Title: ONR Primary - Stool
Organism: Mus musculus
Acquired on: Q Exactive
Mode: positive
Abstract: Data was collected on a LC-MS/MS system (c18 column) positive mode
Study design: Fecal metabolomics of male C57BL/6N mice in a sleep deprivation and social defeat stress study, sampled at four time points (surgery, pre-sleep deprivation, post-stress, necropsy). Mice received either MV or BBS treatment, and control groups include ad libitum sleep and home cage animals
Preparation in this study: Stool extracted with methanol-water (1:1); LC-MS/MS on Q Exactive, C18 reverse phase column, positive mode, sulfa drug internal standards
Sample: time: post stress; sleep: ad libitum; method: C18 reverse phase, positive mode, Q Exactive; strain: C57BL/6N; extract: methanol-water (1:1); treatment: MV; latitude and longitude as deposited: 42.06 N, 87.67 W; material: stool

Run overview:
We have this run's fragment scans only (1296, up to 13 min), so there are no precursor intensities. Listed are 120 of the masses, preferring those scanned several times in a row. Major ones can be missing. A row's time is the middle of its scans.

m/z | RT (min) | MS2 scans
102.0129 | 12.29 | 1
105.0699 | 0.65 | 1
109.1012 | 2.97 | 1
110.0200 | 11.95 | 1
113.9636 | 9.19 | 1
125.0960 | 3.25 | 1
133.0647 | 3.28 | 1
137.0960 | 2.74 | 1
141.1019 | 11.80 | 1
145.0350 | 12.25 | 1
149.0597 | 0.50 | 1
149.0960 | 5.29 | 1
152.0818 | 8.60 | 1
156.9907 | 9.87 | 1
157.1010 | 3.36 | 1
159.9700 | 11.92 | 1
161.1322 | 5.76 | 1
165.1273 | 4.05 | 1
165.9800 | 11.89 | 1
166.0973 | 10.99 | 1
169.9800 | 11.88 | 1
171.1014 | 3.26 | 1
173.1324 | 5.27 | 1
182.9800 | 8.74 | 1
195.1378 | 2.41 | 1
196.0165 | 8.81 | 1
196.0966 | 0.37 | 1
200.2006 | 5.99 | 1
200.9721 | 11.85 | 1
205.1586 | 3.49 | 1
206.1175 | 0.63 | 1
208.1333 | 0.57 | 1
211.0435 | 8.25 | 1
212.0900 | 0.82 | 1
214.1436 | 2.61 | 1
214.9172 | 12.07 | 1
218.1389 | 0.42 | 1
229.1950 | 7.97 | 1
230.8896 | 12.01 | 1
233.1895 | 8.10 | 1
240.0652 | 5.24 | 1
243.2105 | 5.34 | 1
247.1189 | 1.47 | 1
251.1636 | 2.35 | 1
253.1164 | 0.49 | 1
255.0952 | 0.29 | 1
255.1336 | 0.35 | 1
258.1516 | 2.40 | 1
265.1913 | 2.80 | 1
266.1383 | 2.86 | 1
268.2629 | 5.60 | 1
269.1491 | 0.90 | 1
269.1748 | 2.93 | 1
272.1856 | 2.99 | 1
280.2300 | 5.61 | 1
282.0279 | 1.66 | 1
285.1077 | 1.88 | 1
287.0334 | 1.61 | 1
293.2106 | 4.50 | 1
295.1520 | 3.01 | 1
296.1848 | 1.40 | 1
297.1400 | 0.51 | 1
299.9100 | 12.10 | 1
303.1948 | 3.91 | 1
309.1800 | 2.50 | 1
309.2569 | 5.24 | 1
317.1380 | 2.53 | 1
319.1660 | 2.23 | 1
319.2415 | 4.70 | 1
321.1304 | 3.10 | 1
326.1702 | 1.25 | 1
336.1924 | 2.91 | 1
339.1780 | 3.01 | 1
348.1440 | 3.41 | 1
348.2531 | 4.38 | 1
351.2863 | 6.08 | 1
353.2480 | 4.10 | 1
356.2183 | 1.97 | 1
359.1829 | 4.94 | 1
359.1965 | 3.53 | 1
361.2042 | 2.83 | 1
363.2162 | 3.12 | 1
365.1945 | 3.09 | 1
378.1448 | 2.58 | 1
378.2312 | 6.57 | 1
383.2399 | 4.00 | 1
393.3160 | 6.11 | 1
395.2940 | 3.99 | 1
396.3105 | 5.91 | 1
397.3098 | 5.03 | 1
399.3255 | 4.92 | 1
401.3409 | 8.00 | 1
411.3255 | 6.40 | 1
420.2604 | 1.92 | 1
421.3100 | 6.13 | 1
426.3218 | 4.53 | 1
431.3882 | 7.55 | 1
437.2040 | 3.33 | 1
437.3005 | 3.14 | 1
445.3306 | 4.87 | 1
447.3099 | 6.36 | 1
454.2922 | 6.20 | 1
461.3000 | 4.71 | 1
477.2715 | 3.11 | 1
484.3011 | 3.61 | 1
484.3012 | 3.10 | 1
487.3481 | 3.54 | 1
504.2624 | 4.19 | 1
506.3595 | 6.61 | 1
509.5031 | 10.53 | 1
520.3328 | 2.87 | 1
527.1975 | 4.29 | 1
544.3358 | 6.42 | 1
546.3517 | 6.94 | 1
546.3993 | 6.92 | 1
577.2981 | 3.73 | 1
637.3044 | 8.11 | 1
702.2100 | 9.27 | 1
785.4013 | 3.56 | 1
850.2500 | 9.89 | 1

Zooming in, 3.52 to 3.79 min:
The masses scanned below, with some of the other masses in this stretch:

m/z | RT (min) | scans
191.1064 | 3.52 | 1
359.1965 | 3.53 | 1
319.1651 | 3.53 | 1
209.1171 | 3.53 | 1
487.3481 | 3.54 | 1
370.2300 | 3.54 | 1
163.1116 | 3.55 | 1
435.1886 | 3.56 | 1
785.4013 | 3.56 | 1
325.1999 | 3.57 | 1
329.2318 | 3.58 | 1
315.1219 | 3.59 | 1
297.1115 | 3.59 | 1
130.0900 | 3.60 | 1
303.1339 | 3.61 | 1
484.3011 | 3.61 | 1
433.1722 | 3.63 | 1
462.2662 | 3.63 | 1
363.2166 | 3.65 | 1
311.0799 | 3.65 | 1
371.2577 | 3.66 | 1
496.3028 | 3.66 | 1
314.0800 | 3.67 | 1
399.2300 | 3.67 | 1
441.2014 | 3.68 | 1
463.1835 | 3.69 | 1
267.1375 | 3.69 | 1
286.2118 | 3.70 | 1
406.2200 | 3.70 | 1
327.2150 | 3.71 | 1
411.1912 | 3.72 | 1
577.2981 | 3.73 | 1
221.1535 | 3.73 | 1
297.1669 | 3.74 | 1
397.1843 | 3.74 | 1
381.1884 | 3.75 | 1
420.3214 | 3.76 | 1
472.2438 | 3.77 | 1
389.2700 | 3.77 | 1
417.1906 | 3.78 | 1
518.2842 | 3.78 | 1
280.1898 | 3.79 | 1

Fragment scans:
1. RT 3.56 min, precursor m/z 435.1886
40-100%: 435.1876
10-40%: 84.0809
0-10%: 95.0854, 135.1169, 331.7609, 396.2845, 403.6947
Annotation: Best ion formula, uncertain: C23H28N2NaO5+. This scan alone may not settle the call.
Candidates for C23H28N2O5 [M+Na]+, with the chance of each:
- CCOc1cccc(C(O)=C2C(=O)C(=O)N(CCCN(C)C)C2c2ccc(C)o2)c1 0.11
- CCCOc1ccc(C(O)=C2C(=O)C(=O)N(CCCN(C)C)C2c2ccco2)cc1 0.04
- CC(C)Oc1ccc(C(O)=C2C(=O)C(=O)N(CCCN(C)C)C2c2ccco2)cc1 0.04
- other 0.81
Annotated peaks:
- 84.0809 C5H10N+
- 95.0854 C7H11+
- 135.1169 C10H15+
- 435.1876 precursor

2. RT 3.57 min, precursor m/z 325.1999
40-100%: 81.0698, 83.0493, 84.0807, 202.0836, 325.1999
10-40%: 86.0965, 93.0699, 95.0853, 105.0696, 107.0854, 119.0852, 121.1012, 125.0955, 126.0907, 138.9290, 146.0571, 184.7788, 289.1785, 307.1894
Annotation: Neutral losses: H2O to 307.1894, 2 H2O to 289.1785. By mass alone: 121.1012 C9H13+, 119.0852 C9H11+, 107.0854 C8H11+, 105.0696 C8H9+, 95.0853 C7H11+, 93.0699 C7H9+, 86.0965 C5H12N+, 84.0807 C5H10N+, 83.0493 C5H7O+, 81.0698 C6H9+. No confident formula. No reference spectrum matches.

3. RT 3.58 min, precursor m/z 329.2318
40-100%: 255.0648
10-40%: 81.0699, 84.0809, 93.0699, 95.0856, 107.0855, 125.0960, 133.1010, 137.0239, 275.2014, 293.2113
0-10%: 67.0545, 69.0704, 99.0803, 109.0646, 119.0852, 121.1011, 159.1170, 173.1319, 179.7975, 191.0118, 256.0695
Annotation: Neutral losses: 2 H2O to 293.2113, 3 H2O to 275.2014. By mass alone: 159.1170 C12H15+, 125.0960 C8H13O+, 121.1011 C9H13+, 119.0852 C9H11+, 109.0646 C7H9O+, 107.0855 C8H11+, 99.0803 C6H11O+, 95.0856 C7H11+, 93.0699 C7H9+, 84.0809 C5H10N+, 81.0699 C6H9+, 69.0704 C5H9+, 67.0545 C5H7+. No confident formula. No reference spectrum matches.

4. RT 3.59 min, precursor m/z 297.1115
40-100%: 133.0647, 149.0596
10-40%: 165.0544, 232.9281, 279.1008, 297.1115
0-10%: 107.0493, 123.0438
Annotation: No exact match. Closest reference: Enterolactone, O=C1OCC(Cc2cccc(O)c2)C1Cc1cccc(O)c1 ([M+H-H2O]+ 281.1172), shifted by +15.9949 (+O). (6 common, 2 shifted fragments) That gives C18H17O4+. Treat the relationship as a lead only.
Annotated peaks:
- 107.0493 C7H7O+
- 123.0438 C7H7O2+
- 133.0647 C9H9O+
- 149.0596 C9H9O2+
- 165.0544 C9H9O3+
- 279.1008 C18H15O3+ loss of H2O
- 297.1115 precursor

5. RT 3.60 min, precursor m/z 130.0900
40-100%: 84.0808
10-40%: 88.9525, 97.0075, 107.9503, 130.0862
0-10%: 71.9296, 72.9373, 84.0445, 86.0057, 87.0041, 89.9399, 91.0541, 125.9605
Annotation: No confident formula. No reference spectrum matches.

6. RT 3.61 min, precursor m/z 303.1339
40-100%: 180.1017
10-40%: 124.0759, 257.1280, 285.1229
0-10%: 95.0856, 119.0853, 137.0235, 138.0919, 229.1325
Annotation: Ion C16H19N2O4+, likely [M+H]+ of C16H18N2O4; structure open.
Candidates for C16H18N2O4 [M+H]+, with the chance of each:
- C=CC1=C(C)C(=CC2=C(C)C(CCC(=O)O)C(=O)N2)NC1=O 0.17
- other 0.83
Annotated peaks:
- 95.0856 C7H11+
- 119.0853 C9H11+
- 124.0759 C7H10NO+
- 137.0235 C7H5O3+
- 138.0919 C8H12NO+
- 180.1017 C10H14NO2+
- 229.1325 C14H17N2O+ loss of C2H2O3
- 257.1280 C15H17N2O2+ loss of CH2O2
- 285.1229 C16H17N2O3+ loss of H2O

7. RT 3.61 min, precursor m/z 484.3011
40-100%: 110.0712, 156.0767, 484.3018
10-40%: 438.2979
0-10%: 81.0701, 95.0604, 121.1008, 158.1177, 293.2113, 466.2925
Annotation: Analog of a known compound (CCCCCCCCCCCC(=O)NC(Cc1c[nH]cn1)C(=O)O); mass difference +146.0579, +C6H10O4. 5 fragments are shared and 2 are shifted. So [M+H]+ of C24H41N3O7. The scaffold is a hypothesis.
Annotated peaks:
- 81.0701 C6H9+
- 95.0604 C5H7N2+
- 110.0712 C5H8N3+
- 156.0767 C6H10N3O2+
- 438.2979 C23H40N3O5+ loss of CH2O2
- 466.2925 C24H40N3O6+ loss of H2O
- 484.3018 precursor

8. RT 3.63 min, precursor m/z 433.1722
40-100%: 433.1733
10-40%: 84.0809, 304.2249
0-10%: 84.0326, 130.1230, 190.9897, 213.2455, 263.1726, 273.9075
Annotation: Best ion formula, uncertain: C23H26N2NaO5+. This scan alone may not settle the call.

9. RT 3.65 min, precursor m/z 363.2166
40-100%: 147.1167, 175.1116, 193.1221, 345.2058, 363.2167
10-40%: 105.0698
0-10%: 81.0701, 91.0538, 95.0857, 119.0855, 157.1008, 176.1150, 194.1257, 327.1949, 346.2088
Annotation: The ion is C21H31O5+.
Annotated peaks:
- 81.0701 C6H9+
- 91.0538 C7H7+
- 95.0857 C7H11+
- 105.0698 C8H9+
- 119.0855 C9H11+
- 147.1167 C11H15+
- 157.1008 C12H13+
- 175.1116 C12H15O+
- 193.1221 C12H17O2+
- 327.1949 C21H27O3+ loss of 2 H2O
- 345.2058 C21H29O4+ loss of H2O
- 363.2167 precursor

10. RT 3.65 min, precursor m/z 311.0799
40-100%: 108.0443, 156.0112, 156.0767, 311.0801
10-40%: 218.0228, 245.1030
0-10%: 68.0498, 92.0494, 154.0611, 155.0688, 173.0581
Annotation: Sulfadimethoxine, C12H14N4O4S, [M+H]+, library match (level 2). SMILES COc1cc(NS(=O)(=O)c2ccc(N)cc2)nc(OC)n1 Alternative with the same formula: Sulfadoxine (COc1ncnc(NS(=O)(=O)c2ccc(N)cc2)c1OC).
Annotated peaks:
- 92.0494 C6H6N+
- 108.0443 C6H6NO+
- 154.0611 C6H8N3O2+
- 156.0112 C6H6NO2S+
- 156.0767 C6H10N3O2+
- 218.0228 C6H8N3O4S+ loss of C6H7N
- 245.1030 C12H13N4O2+ loss of H2O2S
- 311.0801 precursor

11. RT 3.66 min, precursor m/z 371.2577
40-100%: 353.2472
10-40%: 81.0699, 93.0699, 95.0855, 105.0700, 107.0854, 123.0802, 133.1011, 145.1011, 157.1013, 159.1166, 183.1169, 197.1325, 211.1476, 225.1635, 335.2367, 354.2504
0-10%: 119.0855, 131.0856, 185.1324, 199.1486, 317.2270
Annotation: The ion is C24H35O3+.
Annotated peaks:
- 81.0699 C6H9+
- 93.0699 C7H9+
- 95.0855 C7H11+
- 105.0700 C8H9+
- 107.0854 C8H11+
- 119.0855 C9H11+
- 123.0802 C8H11O+
- 131.0856 C10H11+
- 133.1011 C10H13+
- 145.1011 C11H13+
- 157.1013 C12H13+
- 159.1166 C12H15+
- 183.1169 C14H15+
- 185.1324 C14H17+
- 197.1325 C15H17+
- 199.1486 C15H19+
- 211.1476 C16H19+
- 225.1635 C17H21+
- 317.2270 C24H29+ loss of 3 H2O
- 335.2367 C24H31O+ loss of 2 H2O
- 353.2472 C24H33O2+ loss of H2O

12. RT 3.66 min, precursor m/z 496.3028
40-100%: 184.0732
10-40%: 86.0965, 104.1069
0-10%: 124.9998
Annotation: Lipid PC 15:0 (C23H46NO8P, [M+H]+); chains and positions are not fixed.
Annotated peaks:
- 86.0965 C5H12N+
- 104.1069 C5H14NO+
- 124.9998 C2H6O4P+
- 184.0732 C5H15NO4P+

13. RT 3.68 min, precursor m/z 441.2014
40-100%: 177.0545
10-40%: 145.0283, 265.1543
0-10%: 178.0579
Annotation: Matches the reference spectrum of Diferuloyl putrescine. Formula C24H28N2O6, ion [M+H]+, structure c1cc(C=CC(=O)NCCCCNC(=O)C=Cc2ccc(O)c(OC)c2)cc(OC)c1O. Isomers are not excluded.
Annotated peaks:
- 145.0283 C9H5O2+
- 177.0545 C10H9O3+ feruloyl acylium
- 265.1543 C14H21N2O3+

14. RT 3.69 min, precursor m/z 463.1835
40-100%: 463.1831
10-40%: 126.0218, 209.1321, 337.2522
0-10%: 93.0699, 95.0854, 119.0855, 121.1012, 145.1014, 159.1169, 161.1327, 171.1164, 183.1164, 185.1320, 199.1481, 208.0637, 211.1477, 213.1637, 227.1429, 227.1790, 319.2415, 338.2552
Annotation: Comes out with scan 13, and the two masses fit one molecule, C24H28N2O6, as [M+H]+ there and [M+Na]+ here. Likely Diferuloyl putrescine, COc1cc(C=CC(=O)NCCCCNC(=O)C=Cc2ccc(O)c(OC)c2)ccc1O (C24H28N2O6, [M+Na]+). Another ion of the same compound would help confirm this.
Annotated peaks:
- 93.0699 C7H9+
- 95.0854 C7H11+
- 119.0855 C9H11+
- 121.1012 C9H13+
- 145.1014 C11H13+
- 159.1169 C12H15+
- 161.1327 C12H17+
- 171.1164 C13H15+
- 183.1164 C14H15+
- 185.1320 C14H17+
- 199.1481 C15H19+
- 208.0637 C13H8N2O+•
- 209.1321 C16H17+
- 211.1477 C16H19+
- 213.1637 C16H21+
- 227.1429 C16H19O+
- 227.1790 C17H23+
- 463.1831 precursor

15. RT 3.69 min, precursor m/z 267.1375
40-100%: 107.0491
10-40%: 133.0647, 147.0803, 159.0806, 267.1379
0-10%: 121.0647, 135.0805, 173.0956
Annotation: The ion is C18H19O2+.
Annotated peaks:
- 107.0491 C7H7O+
- 121.0647 C8H9O+
- 133.0647 C9H9O+
- 135.0805 C9H11O+
- 147.0803 C10H11O+
- 159.0806 C11H11O+
- 173.0956 C12H13O+ loss of C6H6O
- 267.1379 precursor

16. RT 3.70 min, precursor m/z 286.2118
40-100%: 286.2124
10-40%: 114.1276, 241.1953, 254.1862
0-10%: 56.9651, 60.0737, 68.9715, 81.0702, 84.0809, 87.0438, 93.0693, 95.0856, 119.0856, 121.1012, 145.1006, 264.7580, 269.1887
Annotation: Neutral losses: CH4O to 254.1862. By mass alone: 121.1012 C9H13+, 114.1276 C7H16N+, 95.0856 C7H11+, 93.0693 C7H9+, 87.0438 C4H7O2+, 84.0809 C5H10N+, 81.0702 C6H9+. No confident formula. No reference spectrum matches.

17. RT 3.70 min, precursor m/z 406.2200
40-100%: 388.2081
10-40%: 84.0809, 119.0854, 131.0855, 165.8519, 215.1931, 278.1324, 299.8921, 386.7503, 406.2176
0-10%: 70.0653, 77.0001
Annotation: Best ion formula, uncertain: C20H33NNaO6+. This scan alone may not settle the call.
Annotated peaks:
- 70.0653 C4H8N+
- 77.0001 C3H2NaO+
- 84.0809 C5H10N+
- 119.0854 C9H11+
- 131.0855 C10H11+
- 388.2081 C20H31NNaO5+ loss of H2O
- 406.2176 precursor

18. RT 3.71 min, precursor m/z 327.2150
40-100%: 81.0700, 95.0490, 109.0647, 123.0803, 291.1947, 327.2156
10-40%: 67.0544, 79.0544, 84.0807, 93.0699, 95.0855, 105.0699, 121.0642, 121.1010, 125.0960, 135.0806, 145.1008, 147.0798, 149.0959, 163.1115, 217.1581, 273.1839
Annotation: Neutral losses: 2 H2O to 291.1947, 3 H2O to 273.1839. By mass alone: 163.1115 C11H15O+, 149.0959 C10H13O+, 145.1008 C11H13+, 135.0806 C9H11O+, 125.0960 C8H13O+, 123.0803 C8H11O+, 121.1010 C9H13+, 109.0647 C7H9O+, 105.0699 C8H9+, 95.0855 C7H11+, 95.0490 C6H7O+, 93.0699 C7H9+, 84.0807 C5H10N+, 81.0700 C6H9+, 79.0544 C6H7+, 67.0544 C5H7+. No confident formula. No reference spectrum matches.

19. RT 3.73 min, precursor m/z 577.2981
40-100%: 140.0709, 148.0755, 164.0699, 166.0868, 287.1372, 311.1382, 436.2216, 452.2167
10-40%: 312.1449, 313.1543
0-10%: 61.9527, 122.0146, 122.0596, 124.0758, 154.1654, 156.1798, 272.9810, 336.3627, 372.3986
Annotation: Best ion formula, uncertain: C32H41N4O6+.
Annotated peaks:
- 122.0596 C7H8NO+
- 124.0758 C7H10NO+
- 140.0709 C7H10NO2+
- 148.0755 C9H10NO+
- 164.0699 C9H10NO2+
- 166.0868 C9H12NO2+
- 287.1372 C13H21NO6+•
- 311.1382 C18H19N2O3+
- 312.1449 C15H22NO6+
- 313.1543 C18H21N2O3+
- 436.2216 C25H30N3O4+
- 452.2167 C25H30N3O5+

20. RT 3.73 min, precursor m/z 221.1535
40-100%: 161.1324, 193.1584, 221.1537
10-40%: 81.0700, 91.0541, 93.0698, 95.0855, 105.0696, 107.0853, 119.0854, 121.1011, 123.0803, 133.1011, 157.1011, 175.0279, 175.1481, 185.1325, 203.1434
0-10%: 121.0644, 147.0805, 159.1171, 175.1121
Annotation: The ion is C14H21O2+.
Annotated peaks:
- 81.0700 C6H9+
- 91.0541 C7H7+
- 93.0698 C7H9+
- 95.0855 C7H11+
- 105.0696 C8H9+
- 107.0853 C8H11+
- 119.0854 C9H11+
- 121.0644 C8H9O+
- 121.1011 C9H13+
- 123.0803 C8H11O+ loss of C6H10O
- 133.1011 C10H13+ loss of C4H8O2
- 147.0805 C10H11O+ loss of C4H10O
- 157.1011 C12H13+
- 159.1171 C12H15+ loss of C2H6O2
- 161.1324 C12H17+ loss of C2H4O2
- 175.1121 C12H15O+ loss of C2H6O
- 175.1481 C13H19+ loss of CH2O2
- 185.1325 C14H17+ loss of 2 H2O
- 193.1584 C13H21O+ loss of CO
- 203.1434 C14H19O+ loss of H2O
- 221.1537 precursor

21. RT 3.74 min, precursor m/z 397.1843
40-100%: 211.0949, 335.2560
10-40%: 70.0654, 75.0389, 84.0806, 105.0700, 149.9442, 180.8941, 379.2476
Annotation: By mass alone: 105.0700 C8H9+, 84.0806 C5H10N+, 70.0654 C4H8N+. No confident formula. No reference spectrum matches.

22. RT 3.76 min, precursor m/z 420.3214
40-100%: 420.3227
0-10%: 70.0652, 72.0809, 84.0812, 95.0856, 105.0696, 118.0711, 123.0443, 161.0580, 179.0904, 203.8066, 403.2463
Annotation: Best ion formula, uncertain: C24H42N3O3+. This scan alone may not settle the call.
Annotated peaks:
- 70.0652 C4H8N+
- 72.0809 C4H10N+
- 84.0812 C5H10N+
- 95.0856 C7H11+
- 105.0696 C8H9+
- 123.0443 C7H7O2+
- 161.0580 C8H7N3O+•
- 420.3227 precursor

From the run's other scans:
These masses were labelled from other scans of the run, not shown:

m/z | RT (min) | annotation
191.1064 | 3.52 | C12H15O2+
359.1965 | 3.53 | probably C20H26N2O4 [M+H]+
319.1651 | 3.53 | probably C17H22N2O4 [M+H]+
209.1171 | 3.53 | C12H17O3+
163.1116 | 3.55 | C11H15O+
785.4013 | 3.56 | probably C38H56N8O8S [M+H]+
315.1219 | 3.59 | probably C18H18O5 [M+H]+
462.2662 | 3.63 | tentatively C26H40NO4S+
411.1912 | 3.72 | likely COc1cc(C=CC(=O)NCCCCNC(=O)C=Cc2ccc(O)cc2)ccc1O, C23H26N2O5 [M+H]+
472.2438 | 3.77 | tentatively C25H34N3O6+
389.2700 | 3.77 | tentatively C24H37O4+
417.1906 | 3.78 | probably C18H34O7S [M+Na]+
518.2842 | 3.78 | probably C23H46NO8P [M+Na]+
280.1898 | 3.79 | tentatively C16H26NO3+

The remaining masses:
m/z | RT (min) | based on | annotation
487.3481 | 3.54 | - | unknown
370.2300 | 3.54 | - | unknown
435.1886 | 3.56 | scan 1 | tentatively C23H28N2NaO5+
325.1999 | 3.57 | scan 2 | unknown
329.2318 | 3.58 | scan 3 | unknown
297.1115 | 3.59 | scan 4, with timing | probably [M+H-H2O]+ of the molecule that gives 315.1219 (C18H18O5)
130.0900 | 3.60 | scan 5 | unknown
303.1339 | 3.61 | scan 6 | probably C16H18N2O4 [M+H]+
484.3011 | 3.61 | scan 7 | probably C24H41N3O7 [M+H]+
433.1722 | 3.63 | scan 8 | tentatively C23H26N2NaO5+
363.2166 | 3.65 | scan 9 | C21H31O5+
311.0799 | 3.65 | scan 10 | putatively Sulfadimethoxine or an isomer, C12H14N4O4S [M+H]+, often an added standard
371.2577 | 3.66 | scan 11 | C24H35O3+
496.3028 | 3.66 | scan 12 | PC 15:0, C23H46NO8P [M+H]+
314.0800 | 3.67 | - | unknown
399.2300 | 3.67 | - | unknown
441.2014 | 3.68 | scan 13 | putatively Diferuloyl putrescine, C24H28N2O6 [M+H]+
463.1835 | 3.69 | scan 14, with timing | probably [M+Na]+ of the molecule that gives 441.2014 (putatively Diferuloyl putrescine)
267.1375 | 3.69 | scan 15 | C18H19O2+
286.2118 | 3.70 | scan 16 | unknown
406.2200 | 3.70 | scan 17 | tentatively C20H33NNaO6+
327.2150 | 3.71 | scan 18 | unknown
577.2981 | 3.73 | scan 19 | tentatively C32H41N4O6+
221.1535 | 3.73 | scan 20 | C14H21O2+
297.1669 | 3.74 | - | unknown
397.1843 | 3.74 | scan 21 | unknown
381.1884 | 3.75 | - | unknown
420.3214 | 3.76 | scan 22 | tentatively C24H42N3O3+

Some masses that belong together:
- At 3.59 min, 2 masses probably come from one molecule, C18H18O5: 315.1219 [M+H]+ and 297.1115 [M+H-H2O]+.
- At 3.68 min, 2 masses probably come from one molecule, putatively Diferuloyl putrescine (C24H28N2O6): 441.2014 [M+H]+ and 463.1835 [M+Na]+.